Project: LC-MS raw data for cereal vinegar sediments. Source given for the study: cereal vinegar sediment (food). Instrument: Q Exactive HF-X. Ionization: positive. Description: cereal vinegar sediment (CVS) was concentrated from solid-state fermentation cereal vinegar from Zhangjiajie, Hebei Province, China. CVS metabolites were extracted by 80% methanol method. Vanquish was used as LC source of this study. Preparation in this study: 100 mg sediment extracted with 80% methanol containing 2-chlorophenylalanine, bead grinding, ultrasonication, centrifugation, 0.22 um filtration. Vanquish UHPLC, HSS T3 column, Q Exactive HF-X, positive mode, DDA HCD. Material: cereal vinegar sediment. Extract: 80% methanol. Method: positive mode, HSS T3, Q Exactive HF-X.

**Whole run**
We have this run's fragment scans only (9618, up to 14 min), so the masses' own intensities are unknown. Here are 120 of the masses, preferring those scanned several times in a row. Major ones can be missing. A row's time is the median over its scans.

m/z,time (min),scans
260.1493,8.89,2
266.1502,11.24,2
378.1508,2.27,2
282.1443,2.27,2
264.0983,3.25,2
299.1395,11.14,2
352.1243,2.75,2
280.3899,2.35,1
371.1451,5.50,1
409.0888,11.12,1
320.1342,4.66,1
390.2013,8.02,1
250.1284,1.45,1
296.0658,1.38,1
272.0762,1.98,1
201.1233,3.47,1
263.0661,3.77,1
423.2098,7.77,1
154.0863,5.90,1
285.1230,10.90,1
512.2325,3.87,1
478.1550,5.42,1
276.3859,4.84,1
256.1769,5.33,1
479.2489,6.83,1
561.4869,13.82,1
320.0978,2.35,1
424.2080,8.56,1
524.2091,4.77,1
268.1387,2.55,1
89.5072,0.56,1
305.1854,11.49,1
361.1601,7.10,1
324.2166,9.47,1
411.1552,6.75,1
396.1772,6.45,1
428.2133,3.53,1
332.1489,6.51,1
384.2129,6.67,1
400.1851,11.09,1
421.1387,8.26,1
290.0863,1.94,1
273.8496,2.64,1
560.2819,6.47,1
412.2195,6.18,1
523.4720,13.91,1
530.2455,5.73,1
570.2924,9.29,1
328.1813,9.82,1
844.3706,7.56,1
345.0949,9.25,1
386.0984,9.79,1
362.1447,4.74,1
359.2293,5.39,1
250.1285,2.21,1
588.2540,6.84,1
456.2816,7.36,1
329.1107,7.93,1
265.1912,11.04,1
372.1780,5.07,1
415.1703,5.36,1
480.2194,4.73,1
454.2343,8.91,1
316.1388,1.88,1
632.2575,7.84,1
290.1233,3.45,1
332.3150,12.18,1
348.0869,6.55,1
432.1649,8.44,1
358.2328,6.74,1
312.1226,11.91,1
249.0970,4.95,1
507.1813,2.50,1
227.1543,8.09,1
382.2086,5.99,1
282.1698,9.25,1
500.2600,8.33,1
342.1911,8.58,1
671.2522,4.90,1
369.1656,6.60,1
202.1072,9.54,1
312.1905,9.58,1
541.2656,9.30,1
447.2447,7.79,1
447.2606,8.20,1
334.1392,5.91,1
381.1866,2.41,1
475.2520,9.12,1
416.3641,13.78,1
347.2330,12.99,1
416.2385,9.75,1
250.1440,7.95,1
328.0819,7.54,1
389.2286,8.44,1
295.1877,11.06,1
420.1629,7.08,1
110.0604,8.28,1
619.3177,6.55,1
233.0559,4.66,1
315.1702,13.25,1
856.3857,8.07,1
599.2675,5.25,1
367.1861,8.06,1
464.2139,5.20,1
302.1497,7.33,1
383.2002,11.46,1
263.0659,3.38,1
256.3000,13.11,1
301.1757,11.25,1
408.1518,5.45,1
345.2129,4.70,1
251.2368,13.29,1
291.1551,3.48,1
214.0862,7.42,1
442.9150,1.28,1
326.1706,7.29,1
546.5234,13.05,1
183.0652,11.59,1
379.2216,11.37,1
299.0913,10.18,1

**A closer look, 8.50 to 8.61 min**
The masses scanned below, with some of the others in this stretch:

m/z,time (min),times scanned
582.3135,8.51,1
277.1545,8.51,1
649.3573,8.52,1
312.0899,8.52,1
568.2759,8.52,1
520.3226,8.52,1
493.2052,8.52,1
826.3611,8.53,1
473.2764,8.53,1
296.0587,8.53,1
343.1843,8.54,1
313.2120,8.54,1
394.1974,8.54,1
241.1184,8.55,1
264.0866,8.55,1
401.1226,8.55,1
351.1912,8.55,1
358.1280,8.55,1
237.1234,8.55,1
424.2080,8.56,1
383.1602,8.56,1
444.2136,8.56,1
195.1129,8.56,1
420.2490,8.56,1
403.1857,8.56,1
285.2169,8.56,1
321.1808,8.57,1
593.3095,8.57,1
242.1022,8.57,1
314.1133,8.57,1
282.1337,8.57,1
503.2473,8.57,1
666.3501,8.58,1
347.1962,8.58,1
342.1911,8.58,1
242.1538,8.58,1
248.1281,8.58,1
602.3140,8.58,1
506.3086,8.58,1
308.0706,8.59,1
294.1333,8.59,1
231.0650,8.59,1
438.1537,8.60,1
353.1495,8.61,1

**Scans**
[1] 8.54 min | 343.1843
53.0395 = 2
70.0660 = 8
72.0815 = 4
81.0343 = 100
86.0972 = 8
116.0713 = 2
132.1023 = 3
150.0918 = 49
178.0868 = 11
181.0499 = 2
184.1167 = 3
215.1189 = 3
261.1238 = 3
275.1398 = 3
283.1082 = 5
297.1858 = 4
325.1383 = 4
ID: Small ions: 150.0918 C9H12NO+, 86.0972 C5H12N+, 81.0343 C5H5O+, 70.0660 C4H8N+. Formula: undetermined. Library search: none.

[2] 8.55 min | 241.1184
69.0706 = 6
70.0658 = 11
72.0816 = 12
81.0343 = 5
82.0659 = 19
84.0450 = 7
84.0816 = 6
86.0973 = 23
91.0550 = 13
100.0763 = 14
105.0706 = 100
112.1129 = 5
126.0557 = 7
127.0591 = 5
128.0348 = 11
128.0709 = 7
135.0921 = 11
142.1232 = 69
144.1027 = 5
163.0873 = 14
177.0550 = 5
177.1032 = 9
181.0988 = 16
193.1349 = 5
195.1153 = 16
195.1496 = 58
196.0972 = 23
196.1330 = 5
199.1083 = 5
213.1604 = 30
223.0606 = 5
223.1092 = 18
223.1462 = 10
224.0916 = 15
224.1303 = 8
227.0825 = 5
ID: Losses from the precursor: H2O to 223.1092, CH3NO to 196.0972, C2H4O2 to 181.0988. Small ions: 142.1232 C8H16NO+, 135.0921 C8H11N2+, 128.0709 C6H10NO2+, 128.0348 C5H6NO3+, 126.0557 C6H8NO2+, 112.1129 C7H14N+, 105.0706 C8H9+, 100.0763 C5H10NO+, 91.0550 C7H7+, 86.0973 C5H12N+, 84.0816 C5H10N+, 84.0450 C4H6NO+, 82.0659 C5H8N+, 72.0816 C4H10N+, 70.0658 C4H8N+, 69.0706 C5H9+. Often a marker: 86.0973 (leucine or isoleucine immonium); isomers are possible. Formula: undetermined. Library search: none.

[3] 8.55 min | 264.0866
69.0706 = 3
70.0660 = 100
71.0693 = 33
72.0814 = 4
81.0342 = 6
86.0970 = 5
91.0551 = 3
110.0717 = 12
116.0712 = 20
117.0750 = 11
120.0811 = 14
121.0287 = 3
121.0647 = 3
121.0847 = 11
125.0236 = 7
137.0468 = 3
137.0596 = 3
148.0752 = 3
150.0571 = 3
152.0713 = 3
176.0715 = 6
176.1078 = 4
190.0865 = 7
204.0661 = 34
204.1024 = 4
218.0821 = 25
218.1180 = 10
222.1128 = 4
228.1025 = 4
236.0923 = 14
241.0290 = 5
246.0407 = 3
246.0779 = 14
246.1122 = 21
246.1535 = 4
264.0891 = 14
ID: Ion formula C13H14NO5+; adduct and structure open. (p = 1.00).
Annotated peaks: m/z 70.0660 C4H8N+ | m/z 81.0342 C5H5O+ | m/z 116.0712 C5H10NO2+ | m/z 120.0811 C8H10N+ | m/z 125.0236 C6H5O3+ | m/z 176.0715 C10H10NO2+ (loss of C3H4O3) | m/z 190.0865 C11H12NO2+ (loss of C2H2O3) | m/z 204.0661 C11H10NO3+ (loss of C2H4O2) | m/z 218.0821 C12H12NO3+ (loss of CH2O2) | m/z 236.0923 C12H14NO4+ (loss of CO) | m/z 246.0779 C13H12NO4+ (loss of H2O) | m/z 264.0891 precursor

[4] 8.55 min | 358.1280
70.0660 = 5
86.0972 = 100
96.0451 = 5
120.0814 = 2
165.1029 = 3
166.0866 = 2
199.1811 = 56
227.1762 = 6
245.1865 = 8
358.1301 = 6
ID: Best ion formula, uncertain: C19H20NO6+. This ion alone may not settle the call. (p = 0.88)

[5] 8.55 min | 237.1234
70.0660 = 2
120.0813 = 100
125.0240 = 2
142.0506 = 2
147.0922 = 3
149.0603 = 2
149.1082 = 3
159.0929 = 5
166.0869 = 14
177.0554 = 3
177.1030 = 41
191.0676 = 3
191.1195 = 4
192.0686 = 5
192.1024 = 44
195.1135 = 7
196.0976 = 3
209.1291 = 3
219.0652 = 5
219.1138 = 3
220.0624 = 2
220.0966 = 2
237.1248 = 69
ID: Ion C12H17N2O3+, likely [M+H]+ of C12H16N2O3; structure open. (p = 0.92).
Annotated peaks: m/z 120.0813 C8H10N+ | m/z 159.0929 C10H11N2+ (loss of C2H6O3) | m/z 166.0869 C9H12NO2+ (loss of C3H5NO) | m/z 177.1030 C10H13N2O+ (loss of C2H4O2) | m/z 191.1195 C11H15N2O+ (loss of CH2O2) | m/z 192.1024 C11H14NO2+ (loss of CH3NO) | m/z 195.1135 C10H15N2O2+ (loss of C2H2O) | m/z 237.1248 precursor

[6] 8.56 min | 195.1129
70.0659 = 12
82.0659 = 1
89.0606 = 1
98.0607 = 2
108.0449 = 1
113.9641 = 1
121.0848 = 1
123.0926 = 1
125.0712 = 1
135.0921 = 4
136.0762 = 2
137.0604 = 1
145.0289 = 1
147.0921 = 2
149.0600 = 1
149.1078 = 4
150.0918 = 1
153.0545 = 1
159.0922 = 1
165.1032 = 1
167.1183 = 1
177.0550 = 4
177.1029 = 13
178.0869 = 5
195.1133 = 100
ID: Ion formula C10H15N2O2+; adduct and structure open. (p = 0.99).
Annotated peaks: m/z 70.0659 C4H8N+ | m/z 82.0659 C5H8N+ | m/z 98.0607 C5H8NO+ (loss of C5H7NO) | m/z 108.0449 C6H6NO+ (loss of C4H9NO) | m/z 123.0926 C7H11N2+ (loss of C3H4O2) | m/z 125.0712 C6H9N2O+ (loss of C4H6O) | m/z 135.0921 C8H11N2+ (loss of C2H4O2) | m/z 136.0762 C8H10NO+ (loss of C2H5NO) | m/z 137.0604 C8H9O2+ (loss of C2H6N2) | m/z 147.0921 C9H11N2+ (loss of CH4O2) | m/z 149.0600 C9H9O2+ (loss of CH6N2) | m/z 149.1078 C9H13N2+ (loss of CH2O2) | m/z 150.0918 C9H12NO+ (loss of CH3NO) | m/z 159.0922 C10H11N2+ (loss of 2 H2O) | m/z 165.1032 C9H13N2O+ (loss of CH2O) | m/z 167.1183 C9H15N2O+ (loss of CO) | m/z 177.1029 C10H13N2O+ (loss of H2O) | m/z 178.0869 C10H12NO2+ (loss of NH3) | m/z 195.1133 precursor

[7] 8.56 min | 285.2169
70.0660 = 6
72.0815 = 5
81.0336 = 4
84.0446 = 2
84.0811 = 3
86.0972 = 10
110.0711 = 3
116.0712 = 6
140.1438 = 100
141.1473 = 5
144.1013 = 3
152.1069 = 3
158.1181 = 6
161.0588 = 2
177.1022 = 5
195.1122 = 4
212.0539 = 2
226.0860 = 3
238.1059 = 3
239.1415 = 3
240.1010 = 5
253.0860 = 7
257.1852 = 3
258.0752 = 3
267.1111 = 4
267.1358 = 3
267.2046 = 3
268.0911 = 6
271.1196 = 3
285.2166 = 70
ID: Ranked ion formulas (unconfirmed): C15H29N2O3+ 0.91. The first would be C15H28N2O3 as [M+H]+. If C15H29N2O3+: peaks explained: 158.1181 C8H16NO2+, 140.1438 C9H18N+, 116.0712 C5H10NO2+, 86.0972 C5H12N+, 81.0336 C5H5O+, 72.0815 C4H10N+, 70.0660 C4H8N+. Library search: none.

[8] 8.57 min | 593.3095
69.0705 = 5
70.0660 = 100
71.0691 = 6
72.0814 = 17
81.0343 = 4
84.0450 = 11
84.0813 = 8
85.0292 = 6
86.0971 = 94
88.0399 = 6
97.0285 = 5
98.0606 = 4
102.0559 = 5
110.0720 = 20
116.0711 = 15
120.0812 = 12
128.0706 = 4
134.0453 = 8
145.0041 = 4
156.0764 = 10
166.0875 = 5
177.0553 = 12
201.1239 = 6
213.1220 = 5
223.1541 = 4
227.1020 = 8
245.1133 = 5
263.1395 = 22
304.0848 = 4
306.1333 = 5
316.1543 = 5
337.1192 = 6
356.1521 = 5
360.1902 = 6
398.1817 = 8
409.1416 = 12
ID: Small ions: 120.0812 C8H10N+, 116.0711 C5H10NO2+, 110.0720 C5H8N3+, 102.0559 C4H8NO2+, 88.0399 C3H6NO2+, 86.0971 C5H12N+, 85.0292 C4H5O2+, 84.0813 C5H10N+, 84.0450 C4H6NO+, 72.0814 C4H10N+, 70.0660 C4H8N+. Often a marker: 110.0720 (histidine immonium), 86.0971 (leucine or isoleucine immonium), 70.0660 (proline immonium); isomers are possible. Formula: undetermined. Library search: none.

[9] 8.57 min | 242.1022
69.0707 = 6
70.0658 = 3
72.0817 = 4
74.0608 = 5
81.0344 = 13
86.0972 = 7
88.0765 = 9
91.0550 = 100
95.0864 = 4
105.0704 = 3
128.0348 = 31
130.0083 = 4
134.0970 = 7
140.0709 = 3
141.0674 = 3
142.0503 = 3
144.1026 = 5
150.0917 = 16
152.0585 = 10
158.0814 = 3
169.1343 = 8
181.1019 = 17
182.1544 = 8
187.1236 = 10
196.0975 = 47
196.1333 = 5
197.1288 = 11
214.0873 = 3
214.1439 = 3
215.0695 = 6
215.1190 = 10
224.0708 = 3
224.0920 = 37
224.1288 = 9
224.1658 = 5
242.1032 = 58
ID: Ion C11H16NO5+, likely [M+H]+ of C11H15NO5; structure open. (p = 0.97).
Annotated peaks: m/z 69.0707 C5H9+ | m/z 72.0817 C4H10N+ | m/z 74.0608 C3H8NO+ | m/z 81.0344 C5H5O+ | m/z 86.0972 C5H12N+ | m/z 88.0765 C4H10NO+ | m/z 91.0550 C7H7+ | m/z 95.0864 C7H11+ | m/z 128.0348 C5H6NO3+ | m/z 134.0970 C9H12N+ | m/z 144.1026 C7H14NO2+ (loss of C4H2O3) | m/z 150.0917 C9H12NO+ (loss of C2H4O4) | m/z 196.0975 C10H14NO3+ (loss of CH2O2) | m/z 224.0920 C11H14NO4+ (loss of H2O) | m/z 242.1032 precursor

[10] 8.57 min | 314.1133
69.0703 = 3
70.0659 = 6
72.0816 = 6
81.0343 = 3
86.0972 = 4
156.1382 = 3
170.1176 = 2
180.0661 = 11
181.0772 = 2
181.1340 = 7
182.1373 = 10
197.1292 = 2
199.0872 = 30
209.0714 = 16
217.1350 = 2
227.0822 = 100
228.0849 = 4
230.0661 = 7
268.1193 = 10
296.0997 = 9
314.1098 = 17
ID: Ion C16H16N3O4+, likely [M+H]+ of C16H15N3O4; structure open. (p = 0.91).
Annotated peaks: m/z 70.0659 C4H8N+ | m/z 72.0816 C4H10N+ | m/z 180.0661 C9H10NO3+ | m/z 199.0872 C12H11N2O+ | m/z 209.0714 C13H9N2O+ | m/z 227.0822 C13H11N2O2+ (loss of C3H5NO2)
Structure candidates for C16H15N3O4 [M+H]+, most likely first: 17% Cc1nc(C(=O)NC(CO)C(=O)O)cc2c1[nH]c1ccccc12 (in silico) | 83% none of these

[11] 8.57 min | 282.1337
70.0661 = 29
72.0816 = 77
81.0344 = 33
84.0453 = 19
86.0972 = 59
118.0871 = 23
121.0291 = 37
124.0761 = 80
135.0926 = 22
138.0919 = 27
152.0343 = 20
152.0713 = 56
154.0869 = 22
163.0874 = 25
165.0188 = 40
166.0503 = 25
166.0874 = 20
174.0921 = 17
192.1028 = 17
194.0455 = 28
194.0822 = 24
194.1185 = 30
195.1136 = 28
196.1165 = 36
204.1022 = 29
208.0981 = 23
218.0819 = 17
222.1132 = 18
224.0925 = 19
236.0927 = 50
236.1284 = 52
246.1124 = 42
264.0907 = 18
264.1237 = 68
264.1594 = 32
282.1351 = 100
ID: Ion C14H20NO5+, likely [M+H]+ of C14H19NO5; structure open. (p = 0.96).
Annotated peaks: m/z 70.0661 C4H8N+ | m/z 72.0816 C4H10N+ | m/z 81.0344 C5H5O+ | m/z 84.0453 C4H6NO+ | m/z 86.0972 C5H12N+ | m/z 118.0871 C5H12NO2+ | m/z 121.0291 C7H5O2+ | m/z 124.0761 C7H10NO+ | m/z 138.0919 C8H12NO+ | m/z 152.0343 C7H6NO3+ | m/z 152.0713 C8H10NO2+ | m/z 154.0869 C8H12NO2+ | m/z 165.0188 C8H5O4+ | m/z 166.0503 C8H8NO3+ | m/z 166.0874 C9H12NO2+ | m/z 174.0921 C11H12NO+ | m/z 192.1028 C11H14NO2+ (loss of C3H6O3) | m/z 194.0455 C9H8NO4+ (loss of C5H12O) | m/z 194.0822 C10H12NO3+ (loss of C4H8O2) | m/z 194.1185 C11H16NO2+ (loss of C3H4O3) | m/z 204.1022 C12H14NO2+ (loss of C2H6O3) | m/z 208.0981 C11H14NO3+ (loss of C3H6O2) | m/z 218.0819 C12H12NO3+ | m/z 222.1132 C12H16NO3+ (loss of C2H4O2) | m/z 224.0925 C11H14NO4+ (loss of C3H6O) | m/z 236.0927 C12H14NO4+ (loss of C2H6O) | m/z 236.1284 C13H18NO3+ (loss of CH2O2) | m/z 264.1237 C14H18NO4+ (loss of H2O) | m/z 282.1351 precursor

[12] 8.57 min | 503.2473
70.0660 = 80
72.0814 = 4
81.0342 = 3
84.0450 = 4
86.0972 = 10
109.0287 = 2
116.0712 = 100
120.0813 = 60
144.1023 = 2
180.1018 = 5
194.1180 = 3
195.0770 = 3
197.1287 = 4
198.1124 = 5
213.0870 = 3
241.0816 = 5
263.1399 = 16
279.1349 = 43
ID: Ion C25H35N4O7+, likely [M+H]+ of C25H34N4O7; structure open. (p = 0.95).
Annotated peaks: m/z 70.0660 C4H8N+ | m/z 86.0972 C5H12N+ | m/z 116.0712 C5H10NO2+ | m/z 120.0813 C8H10N+ | m/z 263.1399 C14H19N2O3+ | m/z 279.1349 C14H19N2O4+

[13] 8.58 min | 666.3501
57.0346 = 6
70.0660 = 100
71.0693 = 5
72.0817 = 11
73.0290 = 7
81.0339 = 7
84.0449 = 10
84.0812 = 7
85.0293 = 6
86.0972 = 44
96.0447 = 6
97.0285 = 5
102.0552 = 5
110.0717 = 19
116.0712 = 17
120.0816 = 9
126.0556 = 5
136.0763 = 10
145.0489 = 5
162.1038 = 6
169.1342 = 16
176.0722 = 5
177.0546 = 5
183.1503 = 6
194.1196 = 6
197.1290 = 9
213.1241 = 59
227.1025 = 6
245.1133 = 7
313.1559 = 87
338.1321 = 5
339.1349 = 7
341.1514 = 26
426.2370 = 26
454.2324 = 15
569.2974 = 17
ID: Small ions: 169.1342 C9H17N2O+, 136.0763 C8H10NO+, 126.0556 C6H8NO2+, 120.0816 C8H10N+, 116.0712 C5H10NO2+, 110.0717 C5H8N3+, 102.0552 C4H8NO2+, 96.0447 C5H6NO+, 86.0972 C5H12N+, 85.0293 C4H5O2+, 84.0812 C5H10N+, 84.0449 C4H6NO+, 81.0339 C5H5O+, 73.0290 C3H5O2+, 72.0817 C4H10N+, 70.0660 C4H8N+. Often a marker: 110.0717 (histidine immonium), 86.0972 (leucine or isoleucine immonium), 70.0660 (proline immonium); isomers are possible. Formula: undetermined. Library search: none.

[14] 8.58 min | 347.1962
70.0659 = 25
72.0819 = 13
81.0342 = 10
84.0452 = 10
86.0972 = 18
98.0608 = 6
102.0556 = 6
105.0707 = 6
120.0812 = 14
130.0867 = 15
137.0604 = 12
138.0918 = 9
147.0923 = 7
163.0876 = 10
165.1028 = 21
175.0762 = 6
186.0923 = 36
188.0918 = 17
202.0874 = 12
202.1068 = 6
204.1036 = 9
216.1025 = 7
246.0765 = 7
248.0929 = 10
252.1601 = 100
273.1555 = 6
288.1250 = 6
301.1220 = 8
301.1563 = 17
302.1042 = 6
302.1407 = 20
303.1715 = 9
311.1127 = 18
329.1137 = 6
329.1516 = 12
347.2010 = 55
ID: Best ion formula, uncertain: C19H27N2O4+. (p = 0.53).
Annotated peaks: m/z 70.0659 C4H8N+ | m/z 72.0819 C4H10N+ | m/z 81.0342 C5H5O+ | m/z 84.0452 C4H6NO+ | m/z 86.0972 C5H12N+ | m/z 98.0608 C5H8NO+ | m/z 102.0556 C4H8NO2+ | m/z 105.0707 C8H9+ | m/z 120.0812 C8H10N+ | m/z 130.0867 C6H12NO2+ | m/z 137.0604 C8H9O2+ | m/z 138.0918 C8H12NO+ | m/z 147.0923 C9H11N2+ | m/z 163.0876 C9H11N2O+ | m/z 165.1028 C9H13N2O+ | m/z 175.0762 C11H11O2+ | m/z 186.0923 C12H12NO+ | m/z 188.0918 C8H14NO4+ | m/z 202.0874 C12H12NO2+ | m/z 204.1036 C12H14NO2+ | m/z 216.1025 C13H14NO2+ | m/z 246.0765 C13H12NO4+ | m/z 248.0929 C13H14NO4+ (loss of C6H13N) | m/z 252.1601 C14H22NO3+ (loss of C5H5NO) | m/z 288.1250 C16H18NO4+ (loss of C3H9N) | m/z 301.1563 C17H21N2O3+ (loss of C2H6O) | m/z 302.1407 C17H20NO4+ (loss of C2H7N) | m/z 303.1715 C17H23N2O3+ (loss of C2H4O) | m/z 347.2010 precursor

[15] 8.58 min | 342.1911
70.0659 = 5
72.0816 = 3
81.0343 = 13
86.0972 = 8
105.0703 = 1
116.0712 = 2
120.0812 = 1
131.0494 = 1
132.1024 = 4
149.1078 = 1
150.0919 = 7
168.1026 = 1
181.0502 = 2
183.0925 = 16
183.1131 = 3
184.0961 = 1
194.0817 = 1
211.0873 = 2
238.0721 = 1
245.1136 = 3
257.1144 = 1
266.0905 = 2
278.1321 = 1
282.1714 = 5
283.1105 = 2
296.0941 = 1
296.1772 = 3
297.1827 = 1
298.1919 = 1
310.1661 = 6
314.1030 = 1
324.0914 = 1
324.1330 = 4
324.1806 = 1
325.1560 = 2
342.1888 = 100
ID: Losses from the precursor: CH4O to 310.1661, C2H4O2 to 282.1714. Small ions: 150.0919 C9H12NO+, 149.1078 C9H13N2+, 132.1024 C6H14NO2+, 120.0812 C8H10N+, 116.0712 C5H10NO2+, 105.0703 C8H9+, 86.0972 C5H12N+, 81.0343 C5H5O+, 72.0816 C4H10N+, 70.0659 C4H8N+. Often a marker: 86.0972 (leucine or isoleucine immonium), 70.0659 (proline immonium); isomers are possible. Formula: undetermined. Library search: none.

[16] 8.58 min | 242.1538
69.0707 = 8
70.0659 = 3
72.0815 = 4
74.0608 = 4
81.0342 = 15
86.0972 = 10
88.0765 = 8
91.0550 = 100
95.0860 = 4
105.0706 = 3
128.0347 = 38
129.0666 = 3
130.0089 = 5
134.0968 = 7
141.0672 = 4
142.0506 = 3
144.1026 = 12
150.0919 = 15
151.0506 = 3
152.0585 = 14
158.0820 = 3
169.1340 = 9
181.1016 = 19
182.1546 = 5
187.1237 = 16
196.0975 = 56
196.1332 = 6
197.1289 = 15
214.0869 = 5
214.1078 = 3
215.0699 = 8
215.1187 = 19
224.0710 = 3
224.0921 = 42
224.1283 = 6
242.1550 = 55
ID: Ion formula C16H20NO+; adduct and structure open.

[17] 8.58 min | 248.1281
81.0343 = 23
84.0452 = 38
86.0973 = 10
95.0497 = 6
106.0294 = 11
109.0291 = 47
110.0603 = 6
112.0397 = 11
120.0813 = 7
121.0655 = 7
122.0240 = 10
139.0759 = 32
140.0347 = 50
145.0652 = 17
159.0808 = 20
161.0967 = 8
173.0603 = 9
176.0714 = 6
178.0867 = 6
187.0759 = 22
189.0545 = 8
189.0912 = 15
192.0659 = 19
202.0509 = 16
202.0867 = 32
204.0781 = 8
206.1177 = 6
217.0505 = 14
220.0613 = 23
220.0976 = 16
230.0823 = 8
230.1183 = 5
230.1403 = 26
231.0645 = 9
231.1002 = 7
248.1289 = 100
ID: Ion formula C14H18NO3+; adduct and structure open. (p = 1.00).
Annotated peaks: m/z 81.0343 C5H5O+ | m/z 84.0452 C4H6NO+ | m/z 86.0973 C5H12N+ | m/z 95.0497 C6H7O+ | m/z 106.0294 C6H4NO+ | m/z 109.0291 C6H5O2+ | m/z 110.0603 C6H8NO+ | m/z 112.0397 C5H6NO2+ | m/z 120.0813 C8H10N+ | m/z 121.0655 C8H9O+ | m/z 122.0240 C6H4NO2+ | m/z 139.0759 C8H11O2+ | m/z 140.0347 C6H6NO3+ | m/z 145.0652 C10H9O+ | m/z 159.0808 C11H11O+ (loss of C3H7NO2) | m/z 161.0967 C11H13O+ (loss of C3H5NO2) | m/z 173.0603 C11H9O2+ (loss of C3H9NO) | m/z 176.0714 C10H10NO2+ (loss of C4H8O) | m/z 178.0867 C10H12NO2+ (loss of C4H6O) | m/z 187.0759 C12H11O2+ (loss of C2H7NO) | m/z 189.0912 C12H13O2+ (loss of C2H5NO) | m/z 192.0659 C10H10NO3+ (loss of C4H8) | m/z 202.0867 C12H12NO2+ (loss of C2H6O) | m/z 204.0781 C12H12O3+• | m/z 206.1177 C12H16NO2+ (loss of C2H2O) | m/z 220.0976 C12H14NO3+ (loss of C2H4) | m/z 230.1183 C14H16NO2+ (loss of H2O) | m/z 248.1289 precursor

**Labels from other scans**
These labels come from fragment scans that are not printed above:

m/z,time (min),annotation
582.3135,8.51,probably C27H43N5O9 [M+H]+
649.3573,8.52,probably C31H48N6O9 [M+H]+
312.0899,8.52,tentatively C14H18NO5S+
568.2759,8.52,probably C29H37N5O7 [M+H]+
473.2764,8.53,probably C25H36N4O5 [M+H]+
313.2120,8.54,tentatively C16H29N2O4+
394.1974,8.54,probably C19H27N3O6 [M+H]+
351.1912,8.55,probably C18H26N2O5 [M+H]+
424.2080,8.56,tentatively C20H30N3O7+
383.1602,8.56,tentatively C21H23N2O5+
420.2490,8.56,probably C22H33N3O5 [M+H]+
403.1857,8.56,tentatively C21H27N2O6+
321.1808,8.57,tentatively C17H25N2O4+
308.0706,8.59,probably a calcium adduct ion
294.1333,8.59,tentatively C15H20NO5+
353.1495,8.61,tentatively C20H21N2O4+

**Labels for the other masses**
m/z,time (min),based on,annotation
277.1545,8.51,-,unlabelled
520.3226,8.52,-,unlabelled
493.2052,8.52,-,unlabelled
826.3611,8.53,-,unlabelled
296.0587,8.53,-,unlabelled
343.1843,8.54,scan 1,unlabelled
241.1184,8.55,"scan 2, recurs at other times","unlabelled (perhaps background, or a peak's tail)"
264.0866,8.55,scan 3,C13H14NO5+
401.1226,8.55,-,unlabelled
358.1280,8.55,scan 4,tentatively C19H20NO6+
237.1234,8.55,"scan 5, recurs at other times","probably C12H16N2O3 [M+H]+ (perhaps background, or a peak's tail)"
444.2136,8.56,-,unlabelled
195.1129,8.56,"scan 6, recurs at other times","C10H15N2O2+ (perhaps background, or a peak's tail)"
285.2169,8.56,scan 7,unlabelled
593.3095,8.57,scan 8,unlabelled
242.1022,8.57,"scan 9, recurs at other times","probably C11H15NO5 [M+H]+ (perhaps background, or a peak's tail)"
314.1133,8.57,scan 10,probably C16H15N3O4 [M+H]+
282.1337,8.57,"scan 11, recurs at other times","probably C14H19NO5 [M+H]+ (perhaps background, or a peak's tail)"
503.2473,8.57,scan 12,probably C25H34N4O7 [M+H]+
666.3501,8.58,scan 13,unlabelled
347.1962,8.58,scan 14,tentatively C19H27N2O4+
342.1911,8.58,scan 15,unlabelled
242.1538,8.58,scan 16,probably C16H20NO+
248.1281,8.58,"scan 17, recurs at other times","C14H18NO3+ (perhaps background, or a peak's tail)"
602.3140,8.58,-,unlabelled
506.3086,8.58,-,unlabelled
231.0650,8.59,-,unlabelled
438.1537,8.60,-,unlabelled